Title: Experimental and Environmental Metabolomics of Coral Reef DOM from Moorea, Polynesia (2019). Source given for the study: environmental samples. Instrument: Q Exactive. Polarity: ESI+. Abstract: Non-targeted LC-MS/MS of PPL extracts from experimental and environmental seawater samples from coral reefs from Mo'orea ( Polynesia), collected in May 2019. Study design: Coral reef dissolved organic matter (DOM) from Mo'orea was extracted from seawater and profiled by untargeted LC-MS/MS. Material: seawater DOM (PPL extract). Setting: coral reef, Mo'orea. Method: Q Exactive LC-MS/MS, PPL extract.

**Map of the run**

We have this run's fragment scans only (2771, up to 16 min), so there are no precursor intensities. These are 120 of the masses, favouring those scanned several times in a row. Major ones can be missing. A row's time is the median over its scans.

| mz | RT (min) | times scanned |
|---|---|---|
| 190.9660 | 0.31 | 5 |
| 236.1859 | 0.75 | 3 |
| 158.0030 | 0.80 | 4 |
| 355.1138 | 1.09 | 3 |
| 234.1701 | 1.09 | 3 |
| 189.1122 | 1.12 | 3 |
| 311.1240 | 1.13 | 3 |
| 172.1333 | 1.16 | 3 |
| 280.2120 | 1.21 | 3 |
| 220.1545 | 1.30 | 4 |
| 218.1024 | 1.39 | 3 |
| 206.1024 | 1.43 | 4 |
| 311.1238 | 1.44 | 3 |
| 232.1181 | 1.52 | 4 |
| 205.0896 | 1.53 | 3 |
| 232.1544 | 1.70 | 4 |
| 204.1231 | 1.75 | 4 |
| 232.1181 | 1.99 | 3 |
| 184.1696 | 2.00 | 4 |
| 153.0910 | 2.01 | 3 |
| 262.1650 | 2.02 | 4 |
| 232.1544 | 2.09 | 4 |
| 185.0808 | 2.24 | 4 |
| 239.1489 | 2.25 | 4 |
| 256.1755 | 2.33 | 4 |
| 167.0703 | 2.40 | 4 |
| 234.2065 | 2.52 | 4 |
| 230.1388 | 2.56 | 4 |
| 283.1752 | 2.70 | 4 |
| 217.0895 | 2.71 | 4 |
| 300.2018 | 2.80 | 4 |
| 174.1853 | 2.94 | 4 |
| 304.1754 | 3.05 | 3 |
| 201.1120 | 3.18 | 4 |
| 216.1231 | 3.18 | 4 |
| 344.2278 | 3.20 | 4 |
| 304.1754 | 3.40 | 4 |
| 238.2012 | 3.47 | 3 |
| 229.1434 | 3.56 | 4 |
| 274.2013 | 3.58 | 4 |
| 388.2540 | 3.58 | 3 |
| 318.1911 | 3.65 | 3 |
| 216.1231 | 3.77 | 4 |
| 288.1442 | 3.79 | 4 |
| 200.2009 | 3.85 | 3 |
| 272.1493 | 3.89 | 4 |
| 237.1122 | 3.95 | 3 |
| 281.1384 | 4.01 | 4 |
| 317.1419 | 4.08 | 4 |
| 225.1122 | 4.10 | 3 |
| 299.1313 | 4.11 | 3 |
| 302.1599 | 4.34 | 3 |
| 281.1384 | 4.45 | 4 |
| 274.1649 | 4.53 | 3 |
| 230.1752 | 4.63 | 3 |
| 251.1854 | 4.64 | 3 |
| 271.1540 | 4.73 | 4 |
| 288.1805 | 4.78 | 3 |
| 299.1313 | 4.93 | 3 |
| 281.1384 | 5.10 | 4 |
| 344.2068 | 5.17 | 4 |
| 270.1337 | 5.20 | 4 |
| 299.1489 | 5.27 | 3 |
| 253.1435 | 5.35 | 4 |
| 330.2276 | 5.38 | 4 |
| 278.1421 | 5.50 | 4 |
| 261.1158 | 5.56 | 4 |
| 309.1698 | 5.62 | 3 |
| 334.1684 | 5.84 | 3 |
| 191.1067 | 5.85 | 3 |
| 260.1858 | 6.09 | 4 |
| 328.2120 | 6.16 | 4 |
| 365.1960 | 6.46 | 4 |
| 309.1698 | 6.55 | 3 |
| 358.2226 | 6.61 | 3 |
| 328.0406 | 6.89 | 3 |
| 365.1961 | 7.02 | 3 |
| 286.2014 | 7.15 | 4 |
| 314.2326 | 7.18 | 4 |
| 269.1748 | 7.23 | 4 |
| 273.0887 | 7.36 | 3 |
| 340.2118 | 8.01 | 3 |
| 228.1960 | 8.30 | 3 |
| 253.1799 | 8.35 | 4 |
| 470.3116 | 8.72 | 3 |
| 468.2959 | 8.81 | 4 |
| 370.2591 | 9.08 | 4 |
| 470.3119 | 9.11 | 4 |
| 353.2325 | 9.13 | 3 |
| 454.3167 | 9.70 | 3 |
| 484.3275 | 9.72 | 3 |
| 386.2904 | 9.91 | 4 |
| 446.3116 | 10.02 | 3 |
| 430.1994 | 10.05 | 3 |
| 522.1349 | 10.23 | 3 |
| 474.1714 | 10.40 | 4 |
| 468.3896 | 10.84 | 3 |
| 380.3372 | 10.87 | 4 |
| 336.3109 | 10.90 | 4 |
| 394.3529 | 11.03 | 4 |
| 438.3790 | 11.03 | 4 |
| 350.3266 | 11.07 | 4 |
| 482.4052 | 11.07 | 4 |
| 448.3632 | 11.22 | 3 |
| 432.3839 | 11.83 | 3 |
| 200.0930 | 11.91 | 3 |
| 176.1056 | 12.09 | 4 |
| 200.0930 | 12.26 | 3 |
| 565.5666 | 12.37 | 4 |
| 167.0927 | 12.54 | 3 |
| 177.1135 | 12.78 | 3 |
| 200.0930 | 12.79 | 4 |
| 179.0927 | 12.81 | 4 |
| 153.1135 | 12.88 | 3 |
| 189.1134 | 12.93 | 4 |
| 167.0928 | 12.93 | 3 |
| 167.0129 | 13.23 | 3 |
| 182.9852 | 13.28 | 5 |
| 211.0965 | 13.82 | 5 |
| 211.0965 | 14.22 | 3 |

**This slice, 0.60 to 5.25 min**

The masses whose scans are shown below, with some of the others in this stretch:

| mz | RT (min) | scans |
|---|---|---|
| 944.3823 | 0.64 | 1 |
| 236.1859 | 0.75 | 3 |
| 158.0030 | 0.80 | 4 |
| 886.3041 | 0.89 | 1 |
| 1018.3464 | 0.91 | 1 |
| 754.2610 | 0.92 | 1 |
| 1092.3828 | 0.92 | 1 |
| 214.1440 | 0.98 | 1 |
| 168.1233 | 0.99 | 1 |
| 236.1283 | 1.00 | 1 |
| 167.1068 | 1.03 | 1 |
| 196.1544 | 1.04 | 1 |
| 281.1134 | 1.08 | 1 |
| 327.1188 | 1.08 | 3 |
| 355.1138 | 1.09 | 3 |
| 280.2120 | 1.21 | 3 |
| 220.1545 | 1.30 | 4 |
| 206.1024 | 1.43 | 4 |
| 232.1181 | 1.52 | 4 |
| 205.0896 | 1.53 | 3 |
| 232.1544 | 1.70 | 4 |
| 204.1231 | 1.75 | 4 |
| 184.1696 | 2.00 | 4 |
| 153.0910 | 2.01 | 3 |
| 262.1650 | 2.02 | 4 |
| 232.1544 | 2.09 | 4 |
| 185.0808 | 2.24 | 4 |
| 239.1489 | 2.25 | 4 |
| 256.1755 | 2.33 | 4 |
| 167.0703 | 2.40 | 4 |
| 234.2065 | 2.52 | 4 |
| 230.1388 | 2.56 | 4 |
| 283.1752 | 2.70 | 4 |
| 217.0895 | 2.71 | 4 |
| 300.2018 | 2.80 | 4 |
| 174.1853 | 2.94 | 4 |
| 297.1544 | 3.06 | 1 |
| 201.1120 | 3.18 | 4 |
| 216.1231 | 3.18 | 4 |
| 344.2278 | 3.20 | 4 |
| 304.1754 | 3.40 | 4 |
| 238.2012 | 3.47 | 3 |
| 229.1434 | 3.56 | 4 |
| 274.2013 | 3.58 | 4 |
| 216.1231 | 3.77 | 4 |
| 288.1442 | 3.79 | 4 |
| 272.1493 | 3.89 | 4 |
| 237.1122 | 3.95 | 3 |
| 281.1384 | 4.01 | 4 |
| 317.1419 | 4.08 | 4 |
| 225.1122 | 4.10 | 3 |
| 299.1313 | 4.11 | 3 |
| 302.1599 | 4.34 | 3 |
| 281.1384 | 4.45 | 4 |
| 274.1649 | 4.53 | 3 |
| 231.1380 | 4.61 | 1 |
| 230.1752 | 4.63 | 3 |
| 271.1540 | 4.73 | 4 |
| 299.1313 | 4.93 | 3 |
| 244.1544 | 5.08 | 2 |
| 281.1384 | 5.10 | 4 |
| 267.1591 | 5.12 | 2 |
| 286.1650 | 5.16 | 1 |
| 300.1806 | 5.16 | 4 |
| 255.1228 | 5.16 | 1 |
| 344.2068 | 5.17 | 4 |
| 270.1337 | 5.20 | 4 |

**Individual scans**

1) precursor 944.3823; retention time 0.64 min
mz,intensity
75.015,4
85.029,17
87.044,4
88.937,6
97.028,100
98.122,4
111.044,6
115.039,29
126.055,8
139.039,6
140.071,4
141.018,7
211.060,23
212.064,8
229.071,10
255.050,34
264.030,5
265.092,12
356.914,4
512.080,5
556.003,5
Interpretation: Small ions: 141.018 C6H5O4+, 139.039 C7H7O3+, 126.055 C6H8NO2+, 115.039 C5H7O3+, 111.044 C6H7O2+, 97.028 C5H5O2+, 85.029 C4H5O2+. Formula: undetermined. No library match.

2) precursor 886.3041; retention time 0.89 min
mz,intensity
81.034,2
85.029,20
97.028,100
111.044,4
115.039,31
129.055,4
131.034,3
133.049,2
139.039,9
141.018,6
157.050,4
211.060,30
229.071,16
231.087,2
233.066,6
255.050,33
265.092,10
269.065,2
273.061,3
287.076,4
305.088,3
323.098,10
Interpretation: Tentative composition C32H56NO27+. Confidence 0.79. Likely class: Organooxygen compounds.
Chance of each structure for C32H52O27 [M+NH4]+:
- COC1C(C(=O)O)OC(OC2C(O)OCC(OC3OCC(OC4OCC(OC5OCC(OC6OCC(O)C(O)C6O)C(O)C5O)C(O)C4O)C(O)C3O)C2O)C(O)C1O (7%)
- COC1C(C(=O)O)OC(OC2C(OC3COC(OC4COC(O)C(O)C4O)C(O)C3OC3OC(CO)C(O)C3O)OCC(OC3OCC(O)C(O)C3O)C2O)C(O)C1O (3%)
- other (90%)
Annotated peaks:
- m/z 85.029 C4H5O2+
- m/z 97.028 C5H5O2+
- m/z 115.039 C5H7O3+
- m/z 129.055 C6H9O3+
- m/z 139.039 C7H7O3+
- m/z 141.018 C6H5O4+
- m/z 157.050 C7H9O4+
- m/z 211.060 C10H11O5+
- m/z 229.071 C10H13O6+
- m/z 233.066 C9H13O7+
- m/z 255.050 C11H11O7+
- m/z 265.092 C10H17O8+
- m/z 287.076 C12H15O8+
- m/z 323.098 C12H19O10+

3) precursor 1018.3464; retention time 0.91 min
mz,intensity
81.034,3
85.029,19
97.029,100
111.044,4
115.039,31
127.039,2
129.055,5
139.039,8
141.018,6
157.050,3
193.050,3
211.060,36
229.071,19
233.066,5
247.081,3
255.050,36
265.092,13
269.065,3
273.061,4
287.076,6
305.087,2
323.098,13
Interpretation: Tentative composition C37H64NO31+. Confidence 0.54.
Annotated peaks:
- m/z 85.029 C4H5O2+
- m/z 97.029 C5H5O2+
- m/z 115.039 C5H7O3+
- m/z 129.055 C6H9O3+
- m/z 139.039 C7H7O3+
- m/z 141.018 C6H5O4+
- m/z 211.060 C10H11O5+
- m/z 229.071 C10H13O6+
- m/z 233.066 C9H13O7+
- m/z 255.050 C11H11O7+
- m/z 265.092 C10H17O8+
- m/z 273.061 C11H13O8+
- m/z 287.076 C12H15O8+
- m/z 323.098 C12H19O10+

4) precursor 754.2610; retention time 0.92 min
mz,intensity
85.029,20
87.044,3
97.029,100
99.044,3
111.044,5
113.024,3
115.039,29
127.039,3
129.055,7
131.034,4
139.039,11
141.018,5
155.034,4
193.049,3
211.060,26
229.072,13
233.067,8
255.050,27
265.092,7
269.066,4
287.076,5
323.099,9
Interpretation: [M+NH4]+ of C27H44O23; a weak lead is COC1C(C(=O)O)OC(OC2C(OC3COC(OC4COC(O)C(O)C4O)C(O)C3O)OCC(OC3OCC(O)C(O)C3O)C2O)C(O)C1O or something close to it. Confidence 0.52. Likely class: Organooxygen compounds.
Chance of each structure for C27H44O23 [M+NH4]+:
- COC1C(C(=O)O)OC(OC2C(OC3COC(OC4COC(O)C(O)C4O)C(O)C3O)OCC(OC3OCC(O)C(O)C3O)C2O)C(O)C1O (16%)
- COC1C(C(=O)O)OC(O)C(OC2OCC(OC3OCC(OC4OCC(OC5OCC(O)C(O)C5O)C(O)C4O)C(O)C3O)C(O)C2O)C1O (3%)
- COC1C(C(=O)O)OC(OC2C(OC3COC(OC4COC(OC5COC(O)C(O)C5O)C(O)C4O)C(O)C3O)OCC(O)C2O)C(O)C1O (3%)
- other (78%)
Annotated peaks:
- m/z 85.029 C4H5O2+
- m/z 97.029 C5H5O2+
- m/z 111.044 C6H7O2+
- m/z 115.039 C5H7O3+
- m/z 129.055 C6H9O3+
- m/z 131.034 C5H7O4+
- m/z 139.039 C7H7O3+
- m/z 141.018 C6H5O4+
- m/z 211.060 C10H11O5+
- m/z 229.072 C10H13O6+
- m/z 233.067 C9H13O7+
- m/z 255.050 C11H11O7+
- m/z 265.092 C10H17O8+
- m/z 269.066 C12H13O7+
- m/z 287.076 C12H15O8+

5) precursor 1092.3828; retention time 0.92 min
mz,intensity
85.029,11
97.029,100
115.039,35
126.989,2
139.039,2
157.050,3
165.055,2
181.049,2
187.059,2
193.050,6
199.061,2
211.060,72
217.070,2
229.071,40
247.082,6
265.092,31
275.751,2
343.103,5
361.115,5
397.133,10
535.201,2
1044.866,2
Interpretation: Small ions: 115.039 C5H7O3+, 97.029 C5H5O2+, 85.029 C4H5O2+. Formula: undetermined. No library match.

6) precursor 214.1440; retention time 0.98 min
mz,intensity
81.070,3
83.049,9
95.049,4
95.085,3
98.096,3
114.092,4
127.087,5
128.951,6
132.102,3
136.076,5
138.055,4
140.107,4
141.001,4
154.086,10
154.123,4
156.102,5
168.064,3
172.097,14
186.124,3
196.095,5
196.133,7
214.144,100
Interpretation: Ion C11H20NO3+, likely [M+H]+ of C11H19NO3; structure open. Confidence 0.78.
Annotated peaks:
- m/z 81.070 C6H9+
- m/z 83.049 C5H7O+
- m/z 95.049 C6H7O+
- m/z 95.085 C7H11+
- m/z 98.096 C6H12N+
- m/z 114.092 C6H12NO+
- m/z 132.102 C6H14NO2+ (C5H6O lost)
- m/z 136.076 C8H10NO+
- m/z 140.107 C8H14NO+ (C3H6O2 lost)
- m/z 154.086 C8H12NO2+ (C3H8O lost)
- m/z 154.123 C9H16NO+ (C2H4O2 lost)
- m/z 156.102 C8H14NO2+ (C3H6O lost)
- m/z 172.097 C8H14NO3+ (C3H6 lost)
- m/z 196.133 C11H18NO2+ (H2O lost)
- m/z 214.144 C11H20NO3+ (precursor)

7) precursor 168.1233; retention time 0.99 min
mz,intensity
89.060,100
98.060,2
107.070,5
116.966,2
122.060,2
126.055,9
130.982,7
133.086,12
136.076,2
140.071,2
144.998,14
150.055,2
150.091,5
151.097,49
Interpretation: Likely Triethylene glycol, OCCOCCOCCO (C6H14O4, [M+NH4]+). Confidence 0.81. Likely class: Organooxygen compounds.
Chance of each structure for C6H14O4 [M+NH4]+:
- Triethylene glycol, OCCOCCOCCO (81%)
- other (19%)
Annotated peaks:
- m/z 89.060 C4H9O2+ (piece *CCOCCO)
- m/z 107.070 C4H11O3+ (piece *OCCOCCO)
- m/z 151.097 C6H15O4+ (NH3 lost)

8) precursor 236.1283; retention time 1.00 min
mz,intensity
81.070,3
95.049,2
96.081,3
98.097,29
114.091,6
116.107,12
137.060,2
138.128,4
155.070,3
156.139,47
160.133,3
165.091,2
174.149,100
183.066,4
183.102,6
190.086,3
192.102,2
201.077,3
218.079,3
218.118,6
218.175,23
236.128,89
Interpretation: Ion C13H18NO3+, likely [M+H]+ of C13H17NO3; structure open.

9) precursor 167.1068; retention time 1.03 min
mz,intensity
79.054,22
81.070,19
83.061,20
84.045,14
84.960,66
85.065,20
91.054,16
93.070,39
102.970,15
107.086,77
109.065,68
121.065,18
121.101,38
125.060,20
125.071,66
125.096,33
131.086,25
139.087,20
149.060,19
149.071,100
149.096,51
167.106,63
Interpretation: Ion C10H15O2+, likely [M+H]+ of C10H14O2; structure open. Confidence 0.80.
Annotated peaks:
- m/z 79.054 C6H7+ (C4H8O2 lost)
- m/z 81.070 C6H9+ (C4H6O2 lost)
- m/z 85.065 C5H9O+ (C5H6O lost)
- m/z 91.054 C7H7+ (C3H8O2 lost)
- m/z 93.070 C7H9+ (C3H6O2 lost)
- m/z 107.086 C8H11+ (C2H4O2 lost)
- m/z 109.065 C7H9O+ (C3H6O lost)
- m/z 121.065 C8H9O+ (C2H6O lost)
- m/z 125.060 C7H9O2+ (C3H6 lost)
- m/z 125.096 C8H13O+ (C2H2O lost)
- m/z 131.086 C10H11+ (2 H2O lost)
- m/z 167.106 C10H15O2+ (precursor)

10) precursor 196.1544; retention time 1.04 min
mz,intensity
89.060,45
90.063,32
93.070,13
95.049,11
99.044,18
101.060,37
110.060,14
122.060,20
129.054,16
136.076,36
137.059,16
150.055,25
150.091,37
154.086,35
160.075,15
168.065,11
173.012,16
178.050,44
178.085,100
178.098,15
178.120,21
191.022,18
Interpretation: Tentative composition C8H22NO4+. A better scan would help confirm this.

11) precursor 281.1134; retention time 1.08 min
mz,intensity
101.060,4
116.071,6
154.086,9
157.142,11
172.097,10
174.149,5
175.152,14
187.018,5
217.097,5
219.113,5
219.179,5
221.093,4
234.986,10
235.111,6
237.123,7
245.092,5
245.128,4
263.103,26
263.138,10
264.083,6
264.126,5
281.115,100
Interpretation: Tentative composition C13H17N2O5+. Confidence 0.80.
Annotated peaks:
- m/z 101.060 C5H9O2+
- m/z 116.071 C5H10NO2+
- m/z 154.086 C8H12NO2+
- m/z 172.097 C8H14NO3+
- m/z 217.097 C12H13N2O2+ (CH2O2 + H2O lost)
- m/z 219.113 C12H15N2O2+ (CH2O3 lost)
- m/z 221.093 C11H13N2O3+ (C2H4O2 lost)
- m/z 237.123 C12H17N2O3+ (CO2 lost)
- m/z 245.092 C13H13N2O3+ (2 H2O lost)
- m/z 263.103 C13H15N2O4+ (H2O lost)
- m/z 281.115 C13H17N2O5+ (precursor)

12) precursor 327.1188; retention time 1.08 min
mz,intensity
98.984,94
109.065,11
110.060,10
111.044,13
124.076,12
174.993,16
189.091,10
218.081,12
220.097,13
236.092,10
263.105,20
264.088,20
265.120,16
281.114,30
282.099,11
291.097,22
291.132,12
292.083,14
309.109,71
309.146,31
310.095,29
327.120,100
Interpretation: Composition C14H19N2O7+; not identified further.

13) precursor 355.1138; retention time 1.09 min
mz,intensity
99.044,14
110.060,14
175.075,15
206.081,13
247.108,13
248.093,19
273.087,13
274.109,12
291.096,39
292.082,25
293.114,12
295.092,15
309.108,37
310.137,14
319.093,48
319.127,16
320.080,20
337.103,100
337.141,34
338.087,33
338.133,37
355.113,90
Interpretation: Ion C15H19N2O8+, likely [M+H]+ of C15H18N2O8; structure open. Confidence 0.86.
Annotated peaks:
- m/z 99.044 C5H7O2+
- m/z 110.060 C6H8NO+
- m/z 175.075 C11H11O2+
- m/z 206.081 C11H12NO3+
- m/z 247.108 C13H15N2O3+
- m/z 248.093 C13H14NO4+
- m/z 273.087 C14H13N2O4+
- m/z 292.082 C14H14NO6+ (CH5NO2 lost)
- m/z 293.114 C14H17N2O5+ (CH2O3 lost)
- m/z 295.092 C13H15N2O6+ (C2H4O2 lost)
- m/z 309.108 C14H17N2O6+ (CH2O2 lost)
- m/z 319.093 C15H15N2O6+ (2 H2O lost)
- m/z 337.103 C15H17N2O7+ (H2O lost)
- m/z 338.087 C15H16NO8+ (NH3 lost)
- m/z 355.113 C15H19N2O8+ (precursor)

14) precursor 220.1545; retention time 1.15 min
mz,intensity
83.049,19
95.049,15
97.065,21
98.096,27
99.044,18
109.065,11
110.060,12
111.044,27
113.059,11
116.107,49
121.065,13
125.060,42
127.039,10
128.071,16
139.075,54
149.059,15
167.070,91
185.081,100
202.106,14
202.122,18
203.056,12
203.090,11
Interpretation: Tentative composition C10H22NO4+. Confidence 0.75.
Annotated peaks:
- m/z 83.049 C5H7O+
- m/z 95.049 C6H7O+
- m/z 97.065 C6H9O+
- m/z 98.096 C6H12N+
- m/z 99.044 C5H7O2+
- m/z 109.065 C7H9O+
- m/z 110.060 C6H8NO+
- m/z 111.044 C6H7O2+
- m/z 113.059 C6H9O2+
- m/z 116.107 C6H14NO+
- m/z 121.065 C8H9O+
- m/z 125.060 C7H9O2+
- m/z 139.075 C8H11O2+

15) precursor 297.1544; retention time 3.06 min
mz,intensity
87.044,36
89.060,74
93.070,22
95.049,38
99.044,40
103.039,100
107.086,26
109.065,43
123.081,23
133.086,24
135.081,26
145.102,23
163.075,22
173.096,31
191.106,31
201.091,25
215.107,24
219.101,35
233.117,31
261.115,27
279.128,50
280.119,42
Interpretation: Tentative composition C12H25O8+. Confidence 0.57.
Chance of each structure for C12H24O8 [M+H]+:
- Caryophyllose, CC(O)C(O)C(O)CC(O)C1(O)CC(O)C(O)OC1C (15%)
- other (85%)
Annotated peaks:
- m/z 87.044 C4H7O2+
- m/z 89.060 C4H9O2+
- m/z 93.070 C7H9+
- m/z 95.049 C6H7O+
- m/z 99.044 C5H7O2+
- m/z 103.039 C4H7O3+
- m/z 107.086 C8H11+
- m/z 109.065 C7H9O+
- m/z 163.075 C10H11O2+

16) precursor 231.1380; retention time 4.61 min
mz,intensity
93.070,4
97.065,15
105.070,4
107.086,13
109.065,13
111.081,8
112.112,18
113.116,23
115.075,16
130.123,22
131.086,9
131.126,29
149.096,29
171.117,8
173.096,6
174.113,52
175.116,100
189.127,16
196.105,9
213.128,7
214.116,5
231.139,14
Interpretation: Composition C15H19O2+; not identified further. Some main peaks are unassigned, so the spectrum may be mixed.

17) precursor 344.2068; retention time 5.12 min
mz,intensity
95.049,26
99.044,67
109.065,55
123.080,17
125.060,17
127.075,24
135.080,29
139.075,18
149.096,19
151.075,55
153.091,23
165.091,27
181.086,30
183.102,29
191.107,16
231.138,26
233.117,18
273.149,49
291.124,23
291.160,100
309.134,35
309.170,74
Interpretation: Ion C17H30NO6+, likely [M+NH4]+ of C17H26O6; structure open. Confidence 0.99.
Annotated peaks:
- m/z 95.049 C6H7O+
- m/z 99.044 C5H7O2+
- m/z 109.065 C7H9O+
- m/z 125.060 C7H9O2+
- m/z 127.075 C7H11O2+
- m/z 139.075 C8H11O2+
- m/z 151.075 C9H11O2+
- m/z 153.091 C9H13O2+
- m/z 165.091 C10H13O2+
- m/z 181.086 C10H13O3+
- m/z 183.102 C10H15O3+
- m/z 231.138 C15H19O2+
- m/z 233.117 C14H17O3+
- m/z 273.149 C17H21O3+
- m/z 291.160 C17H23O4+ (2 H2O + NH3 lost)
- m/z 309.170 C17H25O5+ (H2O + NH3 lost)

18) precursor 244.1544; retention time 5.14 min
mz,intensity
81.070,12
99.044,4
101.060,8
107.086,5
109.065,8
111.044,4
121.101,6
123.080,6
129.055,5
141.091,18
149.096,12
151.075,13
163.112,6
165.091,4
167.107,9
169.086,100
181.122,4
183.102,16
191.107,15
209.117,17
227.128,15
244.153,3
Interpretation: Composition C12H22NO4+; not identified further. Confidence 1.00.
Annotated peaks:
- m/z 81.070 C6H9+
- m/z 101.060 C5H9O2+
- m/z 107.086 C8H11+
- m/z 109.065 C7H9O+
- m/z 129.055 C6H9O3+
- m/z 141.091 C8H13O2+
- m/z 151.075 C9H11O2+
- m/z 163.112 C11H15O+
- m/z 165.091 C10H13O2+
- m/z 167.107 C10H15O2+ (C2H7NO2 lost)
- m/z 169.086 C9H13O3+ (C3H9NO lost)
- m/z 183.102 C10H15O3+ (C2H7NO lost)
- m/z 191.107 C12H15O2+ (2 H2O + NH3 lost)
- m/z 209.117 C12H17O3+ (H2O + NH3 lost)
- m/z 227.128 C12H19O4+ (NH3 lost)
- m/z 244.153 C12H22NO4+ (precursor)

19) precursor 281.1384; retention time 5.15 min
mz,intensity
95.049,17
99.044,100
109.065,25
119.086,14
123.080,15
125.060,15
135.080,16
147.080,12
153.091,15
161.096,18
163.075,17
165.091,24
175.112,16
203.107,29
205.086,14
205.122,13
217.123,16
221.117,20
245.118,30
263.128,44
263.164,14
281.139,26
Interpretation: Composition C15H21O5+; not identified further. Confidence 1.00.
Annotated peaks:
- m/z 95.049 C6H7O+
- m/z 99.044 C5H7O2+
- m/z 109.065 C7H9O+
- m/z 119.086 C9H11+
- m/z 125.060 C7H9O2+
- m/z 147.080 C10H11O+
- m/z 153.091 C9H13O2+
- m/z 161.096 C11H13O+
- m/z 163.075 C10H11O2+
- m/z 165.091 C10H13O2+
- m/z 175.112 C12H15O+
- m/z 203.107 C13H15O2+ (C2H6O3 lost)
- m/z 205.086 C12H13O3+ (C3H8O2 lost)
- m/z 205.122 C13H17O2+ (C2H4O3 lost)
- m/z 217.123 C14H17O2+ (CH2O2 + H2O lost)
- m/z 221.117 C13H17O3+ (C2H4O2 lost)
- m/z 245.118 C15H17O3+ (2 H2O lost)
- m/z 263.128 C15H19O4+ (H2O lost)
- m/z 281.139 C15H21O5+ (precursor)

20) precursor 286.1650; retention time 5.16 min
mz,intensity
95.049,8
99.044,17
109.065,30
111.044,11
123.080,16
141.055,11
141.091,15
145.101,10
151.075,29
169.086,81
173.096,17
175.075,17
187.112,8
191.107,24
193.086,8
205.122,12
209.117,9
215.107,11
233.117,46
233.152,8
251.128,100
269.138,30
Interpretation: Ion C14H24NO5+, likely [M+NH4]+ of C14H20O5; structure open. Confidence 0.99.
Annotated peaks:
- m/z 95.049 C6H7O+
- m/z 99.044 C5H7O2+
- m/z 109.065 C7H9O+
- m/z 111.044 C6H7O2+
- m/z 141.055 C7H9O3+
- m/z 141.091 C8H13O2+
- m/z 151.075 C9H11O2+
- m/z 169.086 C9H13O3+
- m/z 173.096 C12H13O+
- m/z 175.075 C11H11O2+
- m/z 187.112 C13H15O+
- m/z 191.107 C12H15O2+
- m/z 193.086 C11H13O3+
- m/z 205.122 C13H17O2+
- m/z 209.117 C12H17O3+ (C2H7NO2 lost)
- m/z 215.107 C14H15O2+
- m/z 233.117 C14H17O3+ (2 H2O + NH3 lost)
- m/z 251.128 C14H19O4+ (H2O + NH3 lost)
- m/z 269.138 C14H21O5+ (NH3 lost)

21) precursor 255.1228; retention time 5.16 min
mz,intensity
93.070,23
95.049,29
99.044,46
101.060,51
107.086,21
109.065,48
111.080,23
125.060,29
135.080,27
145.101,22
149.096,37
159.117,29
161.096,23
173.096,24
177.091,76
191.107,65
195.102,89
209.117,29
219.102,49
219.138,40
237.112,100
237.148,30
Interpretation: Composition C13H19O5+; not identified further. Confidence 1.00.
Annotated peaks:
- m/z 93.070 C7H9+
- m/z 95.049 C6H7O+
- m/z 99.044 C5H7O2+
- m/z 101.060 C5H9O2+
- m/z 107.086 C8H11+
- m/z 109.065 C7H9O+
- m/z 111.080 C7H11O+
- m/z 125.060 C7H9O2+
- m/z 159.117 C12H15+ (CH4O5 lost)
- m/z 161.096 C11H13O+ (C2H6O4 lost)
- m/z 173.096 C12H13O+
- m/z 177.091 C11H13O2+ (C2H6O3 lost)
- m/z 191.107 C12H15O2+ (CH2O2 + H2O lost)
- m/z 195.102 C11H15O3+ (C2H4O2 lost)
- m/z 209.117 C12H17O3+ (CH2O2 lost)
- m/z 219.102 C13H15O3+ (2 H2O lost)
- m/z 237.112 C13H17O4+ (H2O lost)

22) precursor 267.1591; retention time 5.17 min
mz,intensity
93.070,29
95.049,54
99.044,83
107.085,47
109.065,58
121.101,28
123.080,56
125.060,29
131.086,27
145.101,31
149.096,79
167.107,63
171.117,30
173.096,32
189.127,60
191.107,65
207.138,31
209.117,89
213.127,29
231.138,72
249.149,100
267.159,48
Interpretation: Composition C15H23O4+; not identified further. Confidence 1.00.
Annotated peaks:
- m/z 93.070 C7H9+
- m/z 95.049 C6H7O+
- m/z 99.044 C5H7O2+
- m/z 107.085 C8H11+
- m/z 109.065 C7H9O+
- m/z 125.060 C7H9O2+
- m/z 131.086 C10H11+
- m/z 167.107 C10H15O2+
- m/z 171.117 C13H15+
- m/z 173.096 C12H13O+
- m/z 189.127 C13H17O+ (C2H6O3 lost)
- m/z 191.107 C12H15O2+ (C3H8O2 lost)
- m/z 207.138 C13H19O2+ (C2H4O2 lost)
- m/z 209.117 C12H17O3+ (C3H6O lost)
- m/z 213.127 C15H17O+ (3 H2O lost)
- m/z 231.138 C15H19O2+ (2 H2O lost)
- m/z 249.149 C15H21O3+ (H2O lost)
- m/z 267.159 C15H23O4+ (precursor)

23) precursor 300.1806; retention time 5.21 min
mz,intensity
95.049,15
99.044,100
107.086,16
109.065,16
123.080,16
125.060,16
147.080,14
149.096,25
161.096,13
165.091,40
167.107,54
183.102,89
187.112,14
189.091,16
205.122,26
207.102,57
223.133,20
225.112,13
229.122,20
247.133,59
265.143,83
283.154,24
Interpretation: Ion C15H26NO5+, likely [M+NH4]+ of C15H22O5; structure open. Confidence 0.99.
Annotated peaks:
- m/z 95.049 C6H7O+
- m/z 99.044 C5H7O2+
- m/z 107.086 C8H11+
- m/z 109.065 C7H9O+
- m/z 125.060 C7H9O2+
- m/z 147.080 C10H11O+
- m/z 161.096 C11H13O+
- m/z 165.091 C10H13O2+
- m/z 167.107 C10H15O2+
- m/z 183.102 C10H15O3+
- m/z 187.112 C13H15O+
- m/z 189.091 C12H13O2+
- m/z 205.122 C13H17O2+
- m/z 207.102 C12H15O3+
- m/z 223.133 C13H19O3+ (C2H7NO2 lost)
- m/z 225.112 C12H17O4+ (C3H9NO lost)
- m/z 229.122 C15H17O2+
- m/z 247.133 C15H19O3+ (2 H2O + NH3 lost)
- m/z 265.143 C15H21O4+ (H2O + NH3 lost)
- m/z 283.154 C15H23O5+ (NH3 lost)

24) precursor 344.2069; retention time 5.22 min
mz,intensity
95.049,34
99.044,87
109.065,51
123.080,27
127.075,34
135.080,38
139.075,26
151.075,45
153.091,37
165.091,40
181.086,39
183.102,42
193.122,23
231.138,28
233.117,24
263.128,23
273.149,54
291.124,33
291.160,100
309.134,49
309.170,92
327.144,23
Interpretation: Ion C17H30NO6+, likely [M+NH4]+ of C17H26O6; structure open. Confidence 0.99.
Annotated peaks:
- m/z 95.049 C6H7O+
- m/z 99.044 C5H7O2+
- m/z 109.065 C7H9O+
- m/z 127.075 C7H11O2+
- m/z 139.075 C8H11O2+
- m/z 151.075 C9H11O2+
- m/z 153.091 C9H13O2+
- m/z 165.091 C10H13O2+
- m/z 181.086 C10H13O3+
- m/z 183.102 C10H15O3+
- m/z 193.122 C12H17O2+
- m/z 231.138 C15H19O2+
- m/z 233.117 C14H17O3+
- m/z 263.128 C15H19O4+
- m/z 273.149 C17H21O3+
- m/z 291.160 C17H23O4+ (2 H2O + NH3 lost)
- m/z 309.170 C17H25O5+ (H2O + NH3 lost)

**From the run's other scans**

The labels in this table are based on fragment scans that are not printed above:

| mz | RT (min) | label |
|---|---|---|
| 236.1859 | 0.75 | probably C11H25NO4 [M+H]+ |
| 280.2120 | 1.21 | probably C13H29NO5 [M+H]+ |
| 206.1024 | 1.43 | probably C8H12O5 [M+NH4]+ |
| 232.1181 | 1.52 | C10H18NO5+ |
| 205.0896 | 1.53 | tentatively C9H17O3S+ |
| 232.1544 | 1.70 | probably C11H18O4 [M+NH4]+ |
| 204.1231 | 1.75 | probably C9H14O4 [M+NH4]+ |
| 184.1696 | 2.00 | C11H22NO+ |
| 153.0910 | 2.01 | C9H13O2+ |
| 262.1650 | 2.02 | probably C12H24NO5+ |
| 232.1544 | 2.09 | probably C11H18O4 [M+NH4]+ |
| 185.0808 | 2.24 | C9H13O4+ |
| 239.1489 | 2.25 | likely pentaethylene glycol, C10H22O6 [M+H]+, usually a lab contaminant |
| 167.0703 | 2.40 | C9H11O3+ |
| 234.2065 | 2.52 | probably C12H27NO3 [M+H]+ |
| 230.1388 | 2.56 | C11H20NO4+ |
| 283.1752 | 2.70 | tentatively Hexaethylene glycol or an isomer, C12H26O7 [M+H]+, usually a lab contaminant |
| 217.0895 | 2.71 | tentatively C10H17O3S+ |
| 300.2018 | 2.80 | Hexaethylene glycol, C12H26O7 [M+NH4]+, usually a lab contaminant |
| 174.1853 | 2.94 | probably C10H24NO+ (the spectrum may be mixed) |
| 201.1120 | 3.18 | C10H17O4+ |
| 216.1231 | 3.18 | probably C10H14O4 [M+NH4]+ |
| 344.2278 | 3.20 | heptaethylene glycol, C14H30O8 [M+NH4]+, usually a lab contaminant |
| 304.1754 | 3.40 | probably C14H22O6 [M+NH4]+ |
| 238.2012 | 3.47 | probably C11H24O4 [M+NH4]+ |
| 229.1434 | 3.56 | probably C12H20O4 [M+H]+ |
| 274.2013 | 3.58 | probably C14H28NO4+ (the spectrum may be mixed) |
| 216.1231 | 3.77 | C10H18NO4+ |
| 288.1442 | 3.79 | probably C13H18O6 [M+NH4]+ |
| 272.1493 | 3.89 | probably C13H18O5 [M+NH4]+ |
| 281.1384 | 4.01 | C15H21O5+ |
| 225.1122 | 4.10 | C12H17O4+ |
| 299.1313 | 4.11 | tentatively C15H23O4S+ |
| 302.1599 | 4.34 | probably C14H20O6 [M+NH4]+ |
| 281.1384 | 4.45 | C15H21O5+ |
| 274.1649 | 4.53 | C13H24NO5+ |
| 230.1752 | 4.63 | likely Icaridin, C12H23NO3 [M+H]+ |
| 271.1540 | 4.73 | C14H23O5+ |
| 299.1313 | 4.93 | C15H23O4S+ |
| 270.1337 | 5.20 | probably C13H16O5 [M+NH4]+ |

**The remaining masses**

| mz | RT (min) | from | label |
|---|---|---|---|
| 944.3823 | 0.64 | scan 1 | not assigned |
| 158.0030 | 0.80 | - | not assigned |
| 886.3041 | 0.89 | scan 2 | tentatively C32H56NO27+ |
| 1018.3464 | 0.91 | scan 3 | tentatively C37H64NO31+ |
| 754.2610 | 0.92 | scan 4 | tentatively COC1C(C(=O)O)OC(OC2C(OC3COC(OC4COC(O)C(O)C4O)C(O)C3O)OCC(OC3OCC(O)C(O)C3O)C2O)C(O)C1O or an isomer, C27H44O23 [M+NH4]+ |
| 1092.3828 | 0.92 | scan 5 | not assigned |
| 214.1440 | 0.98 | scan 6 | probably C11H19NO3 [M+H]+ |
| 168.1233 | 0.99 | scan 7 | likely Triethylene glycol, C6H14O4 [M+NH4]+, usually a lab contaminant |
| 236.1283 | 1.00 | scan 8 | probably C13H17NO3 [M+H]+ |
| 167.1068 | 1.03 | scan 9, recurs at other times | probably C10H14O2 [M+H]+ (perhaps background, or a peak's tail) |
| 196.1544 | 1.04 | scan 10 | tentatively C8H22NO4+ |
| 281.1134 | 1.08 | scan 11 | tentatively C13H17N2O5+ |
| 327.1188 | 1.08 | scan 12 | probably C14H19N2O7+ |
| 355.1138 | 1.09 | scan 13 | probably C15H18N2O8 [M+H]+ |
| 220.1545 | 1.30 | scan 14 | tentatively C10H22NO4+ |
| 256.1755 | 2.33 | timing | probably [M+NH4]+ of the molecule that gives 239.1489 (likely pentaethylene glycol), usually a lab contaminant |
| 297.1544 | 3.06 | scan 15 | tentatively C12H25O8+ |
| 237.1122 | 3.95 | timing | probably [M+H-H2O]+ of the molecule that gives 272.1493 (C13H18O5) |
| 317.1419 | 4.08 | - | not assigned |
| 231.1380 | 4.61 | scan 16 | probably C15H19O2+ (the spectrum may be mixed) |
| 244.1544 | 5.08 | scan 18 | C12H22NO4+ |
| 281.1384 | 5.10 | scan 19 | C15H21O5+ |
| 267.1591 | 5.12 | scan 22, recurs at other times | C15H23O4+ (perhaps background, or a peak's tail) |
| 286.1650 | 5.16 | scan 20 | probably C14H20O5 [M+NH4]+ |
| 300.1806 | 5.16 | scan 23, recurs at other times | probably C15H22O5 [M+NH4]+ (perhaps background, or a peak's tail) |
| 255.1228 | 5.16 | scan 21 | C13H19O5+ |
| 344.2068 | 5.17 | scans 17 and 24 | probably C17H26O6 [M+NH4]+ |

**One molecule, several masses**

- At 2.25 min, 2 masses probably come from one molecule, likely pentaethylene glycol (C10H22O6), usually a lab contaminant: 239.1489 [M+H]+ and 256.1755 [M+NH4]+.
- At 3.89 min, 2 masses probably come from one molecule, C13H18O5: 272.1493 [M+NH4]+ and 237.1122 [M+H-H2O]+.